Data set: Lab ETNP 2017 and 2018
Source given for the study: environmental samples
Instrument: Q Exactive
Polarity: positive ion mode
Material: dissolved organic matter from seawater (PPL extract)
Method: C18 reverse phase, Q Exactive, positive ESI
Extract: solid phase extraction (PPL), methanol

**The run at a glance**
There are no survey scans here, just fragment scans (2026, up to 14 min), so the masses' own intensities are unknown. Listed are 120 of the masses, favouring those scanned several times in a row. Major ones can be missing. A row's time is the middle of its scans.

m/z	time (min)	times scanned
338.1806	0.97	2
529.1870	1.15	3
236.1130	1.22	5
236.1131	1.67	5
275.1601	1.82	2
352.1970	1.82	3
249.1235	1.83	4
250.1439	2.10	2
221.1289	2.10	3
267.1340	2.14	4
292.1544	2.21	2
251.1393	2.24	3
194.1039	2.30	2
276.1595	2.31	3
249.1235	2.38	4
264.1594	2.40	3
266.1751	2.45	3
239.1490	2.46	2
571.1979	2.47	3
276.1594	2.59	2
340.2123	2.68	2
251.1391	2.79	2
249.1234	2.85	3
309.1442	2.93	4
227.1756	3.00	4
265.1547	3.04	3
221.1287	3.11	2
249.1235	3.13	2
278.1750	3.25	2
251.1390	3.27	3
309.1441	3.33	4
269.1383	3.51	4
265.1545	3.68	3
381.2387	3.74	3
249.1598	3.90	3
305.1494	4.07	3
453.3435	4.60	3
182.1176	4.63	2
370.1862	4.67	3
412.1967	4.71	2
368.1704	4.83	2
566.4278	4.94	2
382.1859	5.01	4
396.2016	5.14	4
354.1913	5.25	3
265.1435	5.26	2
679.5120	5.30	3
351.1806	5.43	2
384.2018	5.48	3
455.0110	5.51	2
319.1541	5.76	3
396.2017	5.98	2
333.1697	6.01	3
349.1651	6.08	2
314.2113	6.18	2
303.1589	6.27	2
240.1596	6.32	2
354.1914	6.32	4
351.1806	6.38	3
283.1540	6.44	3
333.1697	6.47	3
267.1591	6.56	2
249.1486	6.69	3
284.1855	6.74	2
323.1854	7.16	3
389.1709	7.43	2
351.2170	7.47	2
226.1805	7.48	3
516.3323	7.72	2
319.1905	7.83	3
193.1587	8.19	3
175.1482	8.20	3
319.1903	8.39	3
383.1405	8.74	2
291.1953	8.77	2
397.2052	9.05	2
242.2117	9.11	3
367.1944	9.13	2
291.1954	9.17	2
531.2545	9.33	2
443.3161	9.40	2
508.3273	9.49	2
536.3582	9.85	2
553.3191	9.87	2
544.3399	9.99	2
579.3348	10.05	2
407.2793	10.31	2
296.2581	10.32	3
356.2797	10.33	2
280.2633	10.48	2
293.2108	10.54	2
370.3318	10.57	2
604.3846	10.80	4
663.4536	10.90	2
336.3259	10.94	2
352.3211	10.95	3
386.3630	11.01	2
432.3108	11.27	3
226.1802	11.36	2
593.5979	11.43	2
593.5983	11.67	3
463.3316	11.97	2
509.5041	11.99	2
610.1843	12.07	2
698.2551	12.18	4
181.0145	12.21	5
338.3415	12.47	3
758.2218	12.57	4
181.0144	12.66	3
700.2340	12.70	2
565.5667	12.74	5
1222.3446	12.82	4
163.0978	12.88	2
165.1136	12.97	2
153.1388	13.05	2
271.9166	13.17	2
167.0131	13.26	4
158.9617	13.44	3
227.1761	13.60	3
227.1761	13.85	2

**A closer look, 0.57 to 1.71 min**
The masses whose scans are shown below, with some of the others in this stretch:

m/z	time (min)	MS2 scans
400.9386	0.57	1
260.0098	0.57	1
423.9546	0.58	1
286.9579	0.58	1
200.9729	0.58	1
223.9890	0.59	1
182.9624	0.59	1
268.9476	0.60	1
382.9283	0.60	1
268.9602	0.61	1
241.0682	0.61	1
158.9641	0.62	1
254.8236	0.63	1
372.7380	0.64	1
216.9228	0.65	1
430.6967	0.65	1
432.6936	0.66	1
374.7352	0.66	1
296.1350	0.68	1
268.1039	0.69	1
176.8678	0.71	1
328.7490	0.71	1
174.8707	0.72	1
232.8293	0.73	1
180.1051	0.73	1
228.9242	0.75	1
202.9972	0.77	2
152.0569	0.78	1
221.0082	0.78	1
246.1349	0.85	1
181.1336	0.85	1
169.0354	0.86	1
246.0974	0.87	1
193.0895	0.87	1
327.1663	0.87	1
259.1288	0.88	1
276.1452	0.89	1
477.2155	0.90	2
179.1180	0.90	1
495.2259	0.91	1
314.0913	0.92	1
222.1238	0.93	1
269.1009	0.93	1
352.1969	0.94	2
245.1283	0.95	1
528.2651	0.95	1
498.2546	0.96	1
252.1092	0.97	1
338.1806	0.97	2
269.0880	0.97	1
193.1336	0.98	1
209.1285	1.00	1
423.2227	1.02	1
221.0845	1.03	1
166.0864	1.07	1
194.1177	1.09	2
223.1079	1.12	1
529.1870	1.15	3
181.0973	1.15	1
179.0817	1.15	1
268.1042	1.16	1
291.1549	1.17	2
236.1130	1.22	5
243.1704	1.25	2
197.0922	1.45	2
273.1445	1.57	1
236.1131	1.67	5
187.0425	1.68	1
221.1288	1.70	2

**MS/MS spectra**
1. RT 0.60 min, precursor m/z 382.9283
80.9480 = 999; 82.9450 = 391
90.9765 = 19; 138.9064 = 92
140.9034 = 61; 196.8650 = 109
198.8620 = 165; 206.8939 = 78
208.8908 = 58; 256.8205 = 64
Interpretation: Reads as inorganic or metal-containing ion. Estimated probability 0.80.

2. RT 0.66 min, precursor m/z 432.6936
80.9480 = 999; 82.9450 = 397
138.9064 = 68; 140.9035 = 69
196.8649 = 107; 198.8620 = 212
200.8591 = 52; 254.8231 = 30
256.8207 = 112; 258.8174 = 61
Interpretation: Reads as inorganic or metal-containing ion. Estimated probability 0.80.

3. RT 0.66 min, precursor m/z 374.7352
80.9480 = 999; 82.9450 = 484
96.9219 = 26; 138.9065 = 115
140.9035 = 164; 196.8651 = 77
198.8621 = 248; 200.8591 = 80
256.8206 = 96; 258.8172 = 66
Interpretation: Reads as inorganic or metal-containing ion. Estimated probability 0.80.

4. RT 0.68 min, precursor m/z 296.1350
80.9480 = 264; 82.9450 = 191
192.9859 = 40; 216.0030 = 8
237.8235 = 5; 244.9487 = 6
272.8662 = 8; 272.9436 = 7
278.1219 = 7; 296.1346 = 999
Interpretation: Tentative composition C11H22NO8+. This scan alone may not settle the call.

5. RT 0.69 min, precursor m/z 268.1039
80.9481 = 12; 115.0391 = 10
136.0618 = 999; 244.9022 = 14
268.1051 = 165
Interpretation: Ion C10H14N5O4+, likely [M+H]+ of C10H13N5O4; structure open. Estimated probability 0.73.
Fragment ions:
  m/z 136.0618 C5H6N5+
  m/z 268.1051 C10H14N5O4+ (precursor)
Ranked candidates for C10H13N5O4 [M+H]+:
  Adenosine, Nc1ncnc2c1ncn2C1OC(CO)C(O)C1O 0.26
  2-(hydroxymethyl)-5-(2-imino-1H-purin-9-yl)oxolane-3,4-diol, N=c1nc2c(c[nH]1)ncn2C1OC(CO)C(O)C1O 0.08
  2-(6-aminopurin-9-yl)-5-methoxyoxolane-3,4-diol, COC1OC(n2cnc3c(N)ncnc32)C(O)C1O 0.06
  something else 0.60

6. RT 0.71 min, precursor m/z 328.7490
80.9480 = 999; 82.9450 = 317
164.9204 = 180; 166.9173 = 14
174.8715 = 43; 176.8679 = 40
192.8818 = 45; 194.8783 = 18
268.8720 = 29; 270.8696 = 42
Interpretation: Reads as inorganic or metal-containing ion. Estimated probability 0.80.

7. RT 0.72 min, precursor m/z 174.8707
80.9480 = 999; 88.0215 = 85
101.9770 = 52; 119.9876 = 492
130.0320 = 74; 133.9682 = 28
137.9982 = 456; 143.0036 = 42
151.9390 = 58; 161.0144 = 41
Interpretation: Reads as inorganic or metal-containing ion. Estimated probability 0.80.

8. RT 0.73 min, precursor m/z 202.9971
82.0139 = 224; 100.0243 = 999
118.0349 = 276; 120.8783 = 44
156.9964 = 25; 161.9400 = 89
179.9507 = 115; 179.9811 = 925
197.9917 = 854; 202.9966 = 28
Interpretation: Likely magnesium adduct ion: MgC4H7N2O4S+. Estimated probability 0.50.

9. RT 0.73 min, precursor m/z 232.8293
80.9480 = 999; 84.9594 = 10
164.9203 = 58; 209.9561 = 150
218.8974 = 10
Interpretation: Reads as inorganic or metal-containing ion. Estimated probability 0.80.

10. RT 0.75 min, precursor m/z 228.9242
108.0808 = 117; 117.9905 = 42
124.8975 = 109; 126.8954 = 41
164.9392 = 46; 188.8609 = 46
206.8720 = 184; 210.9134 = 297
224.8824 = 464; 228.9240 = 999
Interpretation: Reads as inorganic or metal-containing ion. Estimated probability 0.65.

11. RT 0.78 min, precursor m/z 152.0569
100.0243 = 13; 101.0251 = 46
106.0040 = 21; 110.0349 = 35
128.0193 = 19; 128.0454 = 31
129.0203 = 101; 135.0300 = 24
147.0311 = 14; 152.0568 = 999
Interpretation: The ion is C5H6N5O+.

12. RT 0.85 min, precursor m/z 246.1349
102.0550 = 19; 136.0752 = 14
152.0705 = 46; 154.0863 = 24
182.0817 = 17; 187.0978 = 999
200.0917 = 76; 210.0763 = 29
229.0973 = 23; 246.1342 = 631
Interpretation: Formula: undetermined. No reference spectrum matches.

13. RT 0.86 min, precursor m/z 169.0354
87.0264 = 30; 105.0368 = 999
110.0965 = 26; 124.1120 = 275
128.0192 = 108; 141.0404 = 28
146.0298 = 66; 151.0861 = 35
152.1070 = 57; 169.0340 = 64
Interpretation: Formula: undetermined. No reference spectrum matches.

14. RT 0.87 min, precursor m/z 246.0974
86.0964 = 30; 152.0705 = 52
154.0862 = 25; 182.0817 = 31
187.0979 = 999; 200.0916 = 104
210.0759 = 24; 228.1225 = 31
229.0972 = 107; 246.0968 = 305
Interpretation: Losses from the precursor: CH2O2 to 200.0916. Fragments with one fitting formula: 152.0705 C8H10NO2+. Formula: undetermined. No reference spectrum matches.

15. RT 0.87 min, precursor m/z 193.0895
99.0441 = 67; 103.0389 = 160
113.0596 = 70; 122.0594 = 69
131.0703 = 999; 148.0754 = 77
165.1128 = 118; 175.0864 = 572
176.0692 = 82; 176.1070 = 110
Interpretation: Fragments with one fitting formula: 131.0703 C6H11O3+, 103.0389 C4H7O3+. Formula: undetermined. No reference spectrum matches.

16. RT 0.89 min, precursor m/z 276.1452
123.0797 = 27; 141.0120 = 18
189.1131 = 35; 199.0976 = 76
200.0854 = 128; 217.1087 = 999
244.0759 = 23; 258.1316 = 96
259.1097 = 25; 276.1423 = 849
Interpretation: Formula: undetermined. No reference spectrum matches.

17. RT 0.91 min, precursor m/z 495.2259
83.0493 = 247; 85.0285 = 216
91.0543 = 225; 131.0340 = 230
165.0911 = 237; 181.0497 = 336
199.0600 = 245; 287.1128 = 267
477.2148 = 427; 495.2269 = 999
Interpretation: Level 4: C22H39O10S+.
Fragment ions:
  m/z 83.0493 C5H7O+
  m/z 85.0285 C4H5O2+
  m/z 91.0543 C7H7+
  m/z 131.0340 C5H7O4+
  m/z 165.0911 C10H13O2+
  m/z 181.0497 C9H9O4+
  m/z 199.0600 C9H11O5+
  m/z 287.1128 C13H19O7+
  m/z 477.2148 C22H37O9S+
  m/z 495.2269 C22H39O10S+ (precursor)

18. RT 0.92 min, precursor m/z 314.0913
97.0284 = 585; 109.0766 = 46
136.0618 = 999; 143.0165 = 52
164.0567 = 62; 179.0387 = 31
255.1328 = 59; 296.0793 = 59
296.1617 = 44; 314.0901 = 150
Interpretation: Level 3: C11H15N5O4S | [M+H]+ | 5'-Deoxy-5'-(methylsulfinyl)adenosine or isomer | CS(=O)CC1OC(n2cnc3c(N)ncnc32)C(O)C1O.
Fragment ions:
  m/z 97.0284 C5H5O2+
  m/z 136.0618 C5H6N5+
  m/z 143.0165 C6H7O2S+
  m/z 164.0567 C6H6N5O+
  m/z 314.0901 C11H16N5O4S+ (precursor)

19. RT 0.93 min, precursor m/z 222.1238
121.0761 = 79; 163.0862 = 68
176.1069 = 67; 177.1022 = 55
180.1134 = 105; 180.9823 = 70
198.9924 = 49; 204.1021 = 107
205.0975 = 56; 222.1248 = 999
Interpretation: Tentative composition C11H16N3O2+. Estimated probability 0.54.
Fragment ions:
  m/z 121.0761 C7H9N2+
  m/z 163.0862 C9H11N2O+
  m/z 177.1022 C10H13N2O+
  m/z 180.1134 C9H14N3O+
  m/z 205.0975 C11H13N2O2+
  m/z 222.1248 C11H16N3O2+ (precursor)

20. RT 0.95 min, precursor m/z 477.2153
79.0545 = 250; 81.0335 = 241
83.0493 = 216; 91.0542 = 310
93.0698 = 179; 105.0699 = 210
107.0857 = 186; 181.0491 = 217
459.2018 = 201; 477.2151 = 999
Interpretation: Fragments with one fitting formula: 107.0857 C8H11+, 105.0699 C8H9+, 93.0698 C7H9+, 91.0542 C7H7+, 83.0493 C5H7O+, 81.0335 C5H5O+, 79.0545 C6H7+. Ranked ion formulas (unconfirmed): C22H37O9S+ 0.30. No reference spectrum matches.

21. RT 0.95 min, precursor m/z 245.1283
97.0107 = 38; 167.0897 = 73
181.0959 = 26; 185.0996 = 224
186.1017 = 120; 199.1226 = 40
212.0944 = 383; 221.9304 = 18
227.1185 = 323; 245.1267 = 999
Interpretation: Losses from the precursor: H2O to 227.1185, CH2O2 to 199.1226. Formula: undetermined. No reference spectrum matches.

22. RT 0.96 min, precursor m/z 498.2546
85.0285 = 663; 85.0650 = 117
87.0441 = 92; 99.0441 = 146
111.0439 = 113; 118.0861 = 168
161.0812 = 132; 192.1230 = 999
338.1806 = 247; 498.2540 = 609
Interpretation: Ion C21H40NO12+, likely [M+H]+ of C21H39NO12; structure open. Estimated probability 0.95.
Fragment ions:
  m/z 85.0285 C4H5O2+
  m/z 85.0650 C5H9O+
  m/z 87.0441 C4H7O2+
  m/z 99.0441 C5H7O2+
  m/z 111.0439 C6H7O2+
  m/z 118.0861 C5H12NO2+
  m/z 161.0812 C7H13O4+
  m/z 192.1230 C8H18NO4+
  m/z 338.1806 C14H28NO8+
  m/z 498.2540 C21H40NO12+ (precursor)

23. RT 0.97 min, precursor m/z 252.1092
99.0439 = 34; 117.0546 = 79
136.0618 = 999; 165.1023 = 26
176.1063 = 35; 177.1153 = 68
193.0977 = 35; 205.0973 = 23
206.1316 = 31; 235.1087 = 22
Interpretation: Tentatively Deoxyadenosine, Nc1ncnc2c1ncn2C1CC(O)C(CO)O1 (C10H13N5O3, [M+H]+). Estimated probability 0.55.
Fragment ions:
  m/z 117.0546 C5H9O3+
  m/z 136.0618 C5H6N5+
Ranked candidates for C10H13N5O3 [M+H]+:
  Deoxyadenosine, Nc1ncnc2c1ncn2C1CC(O)C(CO)O1 0.55
  5'-deoxyadenosine, CC1OC(n2cnc3c(N)ncnc32)C(O)C1O 0.05
  something else 0.40

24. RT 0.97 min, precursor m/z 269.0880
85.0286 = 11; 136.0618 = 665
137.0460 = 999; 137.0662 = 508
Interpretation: [M+H]+ of C10H12N4O5, probably Inosine, O=c1nc[nH]c2c1ncn2C1OC(CO)C(O)C1O. Estimated probability 0.78.
Fragment ions:
  m/z 137.0460 C5H5N4O+ (*n1cnc2c(=O)nc[nH]c21)
Ranked candidates for C10H12N4O5 [M+H]+:
  Inosine, O=c1nc[nH]c2c1ncn2C1OC(CO)C(O)C1O 0.78
  Allopurinol riboside, OCC1OC(n2ncc3c(O)ncnc32)C(O)C1O 0.12
  something else 0.10

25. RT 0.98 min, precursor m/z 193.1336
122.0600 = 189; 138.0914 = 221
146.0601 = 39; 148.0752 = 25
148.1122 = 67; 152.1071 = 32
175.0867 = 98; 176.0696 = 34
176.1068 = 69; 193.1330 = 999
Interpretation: The ion is C11H17N2O+. Estimated probability 1.00.
Fragment ions:
  m/z 122.0600 C7H8NO+
  m/z 138.0914 C8H12NO+
  m/z 148.0752 C9H10NO+
  m/z 148.1122 C10H14N+
  m/z 152.1071 C9H14NO+
  m/z 176.1068 C11H14NO+
  m/z 193.1330 C11H17N2O+ (precursor)

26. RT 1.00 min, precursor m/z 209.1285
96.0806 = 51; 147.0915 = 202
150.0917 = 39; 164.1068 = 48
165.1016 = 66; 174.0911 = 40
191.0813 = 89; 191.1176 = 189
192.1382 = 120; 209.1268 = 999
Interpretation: Losses from the precursor: H2O to 191.1176, H2O + NH3 to 174.0911, CH3NO to 164.1068. Fragments with one fitting formula: 164.1068 C10H14NO+, 150.0917 C9H12NO+, 147.0915 C9H11N2+, 96.0806 C6H10N+. Formula: undetermined. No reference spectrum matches.

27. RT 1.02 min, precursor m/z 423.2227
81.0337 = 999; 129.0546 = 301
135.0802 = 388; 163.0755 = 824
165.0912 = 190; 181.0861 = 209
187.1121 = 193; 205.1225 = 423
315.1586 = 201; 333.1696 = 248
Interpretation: Fragments with one fitting formula: 165.0912 C10H13O2+, 135.0802 C9H11O+, 129.0546 C6H9O3+, 81.0337 C5H5O+. Formula: undetermined. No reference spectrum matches.

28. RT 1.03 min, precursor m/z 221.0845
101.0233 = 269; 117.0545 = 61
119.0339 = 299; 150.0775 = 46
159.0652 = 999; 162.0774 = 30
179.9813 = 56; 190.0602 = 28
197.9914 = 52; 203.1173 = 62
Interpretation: Tentative composition C9H17O4S+. Estimated probability 0.67.
Fragment ions:
  m/z 101.0233 C4H5O3+
  m/z 117.0545 C5H9O3+
  m/z 119.0339 C4H7O4+
  m/z 159.0652 C7H11O4+
Ranked candidates for C9H17O4S [M]+:
  COC(=O)CC(=O)OCCC[S+](C)C (in silico) 0.10
  C[S+](C)CCCOC(=O)CCC(=O)O (in silico) 0.03
  something else 0.87

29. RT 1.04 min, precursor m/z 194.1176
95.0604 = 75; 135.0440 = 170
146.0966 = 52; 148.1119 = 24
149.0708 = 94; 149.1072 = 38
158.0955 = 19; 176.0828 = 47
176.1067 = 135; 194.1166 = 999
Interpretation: Ion C11H16NO2+, likely [M+H]+ of C11H15NO2; structure open. Estimated probability 0.84.
Fragment ions:
  m/z 135.0440 C8H7O2+
  m/z 146.0966 C10H12N+
  m/z 148.1119 C10H14N+
  m/z 158.0955 C11H12N+
  m/z 176.0828 C11H12O2+•
  m/z 176.1067 C11H14NO+
  m/z 194.1166 C11H16NO2+ (precursor)

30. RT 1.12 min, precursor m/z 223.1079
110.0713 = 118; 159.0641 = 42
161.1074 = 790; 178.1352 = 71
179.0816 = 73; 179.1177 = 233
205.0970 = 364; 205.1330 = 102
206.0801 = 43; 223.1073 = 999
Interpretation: Ion C11H15N2O3+, likely [M+H]+ of C11H14N2O3; structure open. Estimated probability 0.90.
Fragment ions:
  m/z 161.1074 C10H13N2+
  m/z 179.0816 C9H11N2O2+
  m/z 179.1177 C10H15N2O+
  m/z 205.0970 C11H13N2O2+
  m/z 223.1073 C11H15N2O3+ (precursor)

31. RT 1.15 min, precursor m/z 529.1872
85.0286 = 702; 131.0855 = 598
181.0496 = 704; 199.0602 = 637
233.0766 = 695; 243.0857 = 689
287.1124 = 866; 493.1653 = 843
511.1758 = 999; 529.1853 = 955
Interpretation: Losses from the precursor: H2O to 511.1758, 2 H2O to 493.1653. Fragments with one fitting formula: 131.0855 C10H11+, 85.0286 C4H5O2+. Formula: undetermined. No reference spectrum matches.

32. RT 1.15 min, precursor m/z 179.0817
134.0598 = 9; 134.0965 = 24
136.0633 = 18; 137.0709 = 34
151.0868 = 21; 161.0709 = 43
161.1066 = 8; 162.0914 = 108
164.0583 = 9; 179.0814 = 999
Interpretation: Tentative composition C9H11N2O2+.

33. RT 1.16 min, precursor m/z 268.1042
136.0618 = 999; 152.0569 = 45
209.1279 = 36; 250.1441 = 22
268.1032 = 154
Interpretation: [M+H]+ of C10H13N5O4, probably Adenosine, Nc1ncnc2c1ncn2C1OC(CO)C(O)C1O. Estimated probability 0.81.
Fragment ions:
  m/z 136.0618 C5H6N5+ protonated adenine
  m/z 152.0569 C5H6N5O+
  m/z 268.1032 C10H14N5O4+ (precursor)
Ranked candidates for C10H13N5O4 [M+H]+:
  Adenosine, Nc1ncnc2c1ncn2C1OC(CO)C(O)C1O 0.81
  something else 0.19

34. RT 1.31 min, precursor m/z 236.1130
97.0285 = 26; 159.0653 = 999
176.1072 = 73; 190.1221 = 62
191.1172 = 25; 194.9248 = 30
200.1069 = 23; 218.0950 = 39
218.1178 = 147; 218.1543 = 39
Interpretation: [M+NH4]+ of C9H14O6, probably triacetin, CC(=O)OCC(COC(C)=O)OC(C)=O. Estimated probability 0.79.
Fragment ions:
  m/z 159.0653 C7H11O4+
Ranked candidates for C9H14O6 [M+NH4]+:
  triacetin, CC(=O)OCC(COC(C)=O)OC(C)=O 0.79
  1,1-diacetyloxypropan-2-yl acetate, CC(=O)OC(C)C(OC(C)=O)OC(C)=O 0.04
  something else 0.17

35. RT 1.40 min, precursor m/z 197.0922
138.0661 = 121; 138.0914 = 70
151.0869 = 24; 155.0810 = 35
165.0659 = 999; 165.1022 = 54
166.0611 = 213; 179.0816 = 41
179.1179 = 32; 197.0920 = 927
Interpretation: The ion is C9H13N2O3+. Estimated probability 0.98.
Fragment ions:
  m/z 138.0914 C8H12NO+
  m/z 165.0659 C8H9N2O2+
  m/z 179.0816 C9H11N2O2+
  m/z 197.0920 C9H13N2O3+ (precursor)

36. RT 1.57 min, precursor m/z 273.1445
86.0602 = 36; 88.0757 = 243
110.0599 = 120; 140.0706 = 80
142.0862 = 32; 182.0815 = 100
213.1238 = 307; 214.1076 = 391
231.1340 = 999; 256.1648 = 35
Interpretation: The ion is C12H21N2O5+. Estimated probability 0.99.
Fragment ions:
  m/z 88.0757 C4H10NO+
  m/z 110.0599 C6H8NO+
  m/z 140.0706 C7H10NO2+
  m/z 182.0815 C9H12NO3+
  m/z 213.1238 C10H17N2O3+
  m/z 214.1076 C10H16NO4+
  m/z 231.1340 C10H19N2O4+

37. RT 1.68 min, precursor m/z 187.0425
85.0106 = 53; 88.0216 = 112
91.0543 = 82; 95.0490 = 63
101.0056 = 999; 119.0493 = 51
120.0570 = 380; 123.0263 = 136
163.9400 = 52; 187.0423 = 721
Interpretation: Tentative composition C8H11O3S+. Estimated probability 0.87.
Fragment ions:
  m/z 85.0106 C4H5S+
  m/z 91.0543 C7H7+
  m/z 95.0490 C6H7O+
  m/z 101.0056 C4H5OS+
  m/z 119.0493 C8H7O+
  m/z 120.0570 C8H8O+•
  m/z 123.0263 C7H7S+
  m/z 187.0423 C8H11O3S+ (precursor)

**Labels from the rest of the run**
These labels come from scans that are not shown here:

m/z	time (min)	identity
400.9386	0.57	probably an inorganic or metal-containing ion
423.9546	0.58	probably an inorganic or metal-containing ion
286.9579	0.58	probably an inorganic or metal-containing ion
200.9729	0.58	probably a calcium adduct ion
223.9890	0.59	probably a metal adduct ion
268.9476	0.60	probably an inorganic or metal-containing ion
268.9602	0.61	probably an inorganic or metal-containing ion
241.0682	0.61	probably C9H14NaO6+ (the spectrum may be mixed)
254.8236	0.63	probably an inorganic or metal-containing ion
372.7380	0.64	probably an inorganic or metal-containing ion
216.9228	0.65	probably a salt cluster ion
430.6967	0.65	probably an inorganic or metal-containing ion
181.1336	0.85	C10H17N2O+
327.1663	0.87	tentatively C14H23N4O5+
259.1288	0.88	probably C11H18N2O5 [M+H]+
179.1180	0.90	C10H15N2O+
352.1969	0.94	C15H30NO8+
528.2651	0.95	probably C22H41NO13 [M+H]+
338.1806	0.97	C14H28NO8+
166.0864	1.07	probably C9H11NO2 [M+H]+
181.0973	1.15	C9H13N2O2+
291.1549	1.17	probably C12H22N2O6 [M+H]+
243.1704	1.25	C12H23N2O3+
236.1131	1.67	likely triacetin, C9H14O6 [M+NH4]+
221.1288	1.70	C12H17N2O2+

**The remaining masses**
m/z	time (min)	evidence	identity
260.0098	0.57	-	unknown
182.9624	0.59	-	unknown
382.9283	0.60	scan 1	probably an inorganic or metal-containing ion
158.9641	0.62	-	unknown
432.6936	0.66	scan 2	probably an inorganic or metal-containing ion
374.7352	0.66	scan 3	probably an inorganic or metal-containing ion
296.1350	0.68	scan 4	tentatively C11H22NO8+
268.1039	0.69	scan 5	probably C10H13N5O4 [M+H]+
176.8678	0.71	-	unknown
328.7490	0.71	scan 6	probably an inorganic or metal-containing ion
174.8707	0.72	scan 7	probably an inorganic or metal-containing ion
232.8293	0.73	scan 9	probably an inorganic or metal-containing ion
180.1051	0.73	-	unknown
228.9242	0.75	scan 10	probably an inorganic or metal-containing ion
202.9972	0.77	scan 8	probably a magnesium adduct ion
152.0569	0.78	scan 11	probably C5H6N5O+
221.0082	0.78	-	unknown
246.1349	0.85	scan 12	unknown
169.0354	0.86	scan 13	unknown
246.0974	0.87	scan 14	unknown
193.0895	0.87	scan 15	unknown
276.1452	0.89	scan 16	unknown
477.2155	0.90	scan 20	unknown
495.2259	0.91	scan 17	C22H39O10S+
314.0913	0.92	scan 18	tentatively 5'-Deoxy-5'-(methylsulfinyl)adenosine or an isomer, C11H15N5O4S [M+H]+
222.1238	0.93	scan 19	tentatively C11H16N3O2+
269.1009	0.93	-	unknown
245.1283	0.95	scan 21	unknown
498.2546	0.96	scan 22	probably C21H39NO12 [M+H]+
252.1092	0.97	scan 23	tentatively Deoxyadenosine, C10H13N5O3 [M+H]+
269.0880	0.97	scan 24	likely Inosine, C10H12N4O5 [M+H]+
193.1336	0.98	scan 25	C11H17N2O+
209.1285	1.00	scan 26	unknown
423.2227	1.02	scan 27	unknown
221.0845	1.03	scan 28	tentatively C9H17O4S+
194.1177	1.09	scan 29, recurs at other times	probably C11H15NO2 [M+H]+ (perhaps background, or a peak's tail)
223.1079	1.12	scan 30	probably C11H14N2O3 [M+H]+
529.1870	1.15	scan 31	unknown
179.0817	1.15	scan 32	tentatively C9H11N2O2+
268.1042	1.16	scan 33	likely Adenosine, C10H13N5O4 [M+H]+
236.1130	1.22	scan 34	likely triacetin, C9H14O6 [M+NH4]+
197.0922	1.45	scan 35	C9H13N2O3+
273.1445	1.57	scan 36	C12H21N2O5+
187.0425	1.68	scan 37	tentatively C8H11O3S+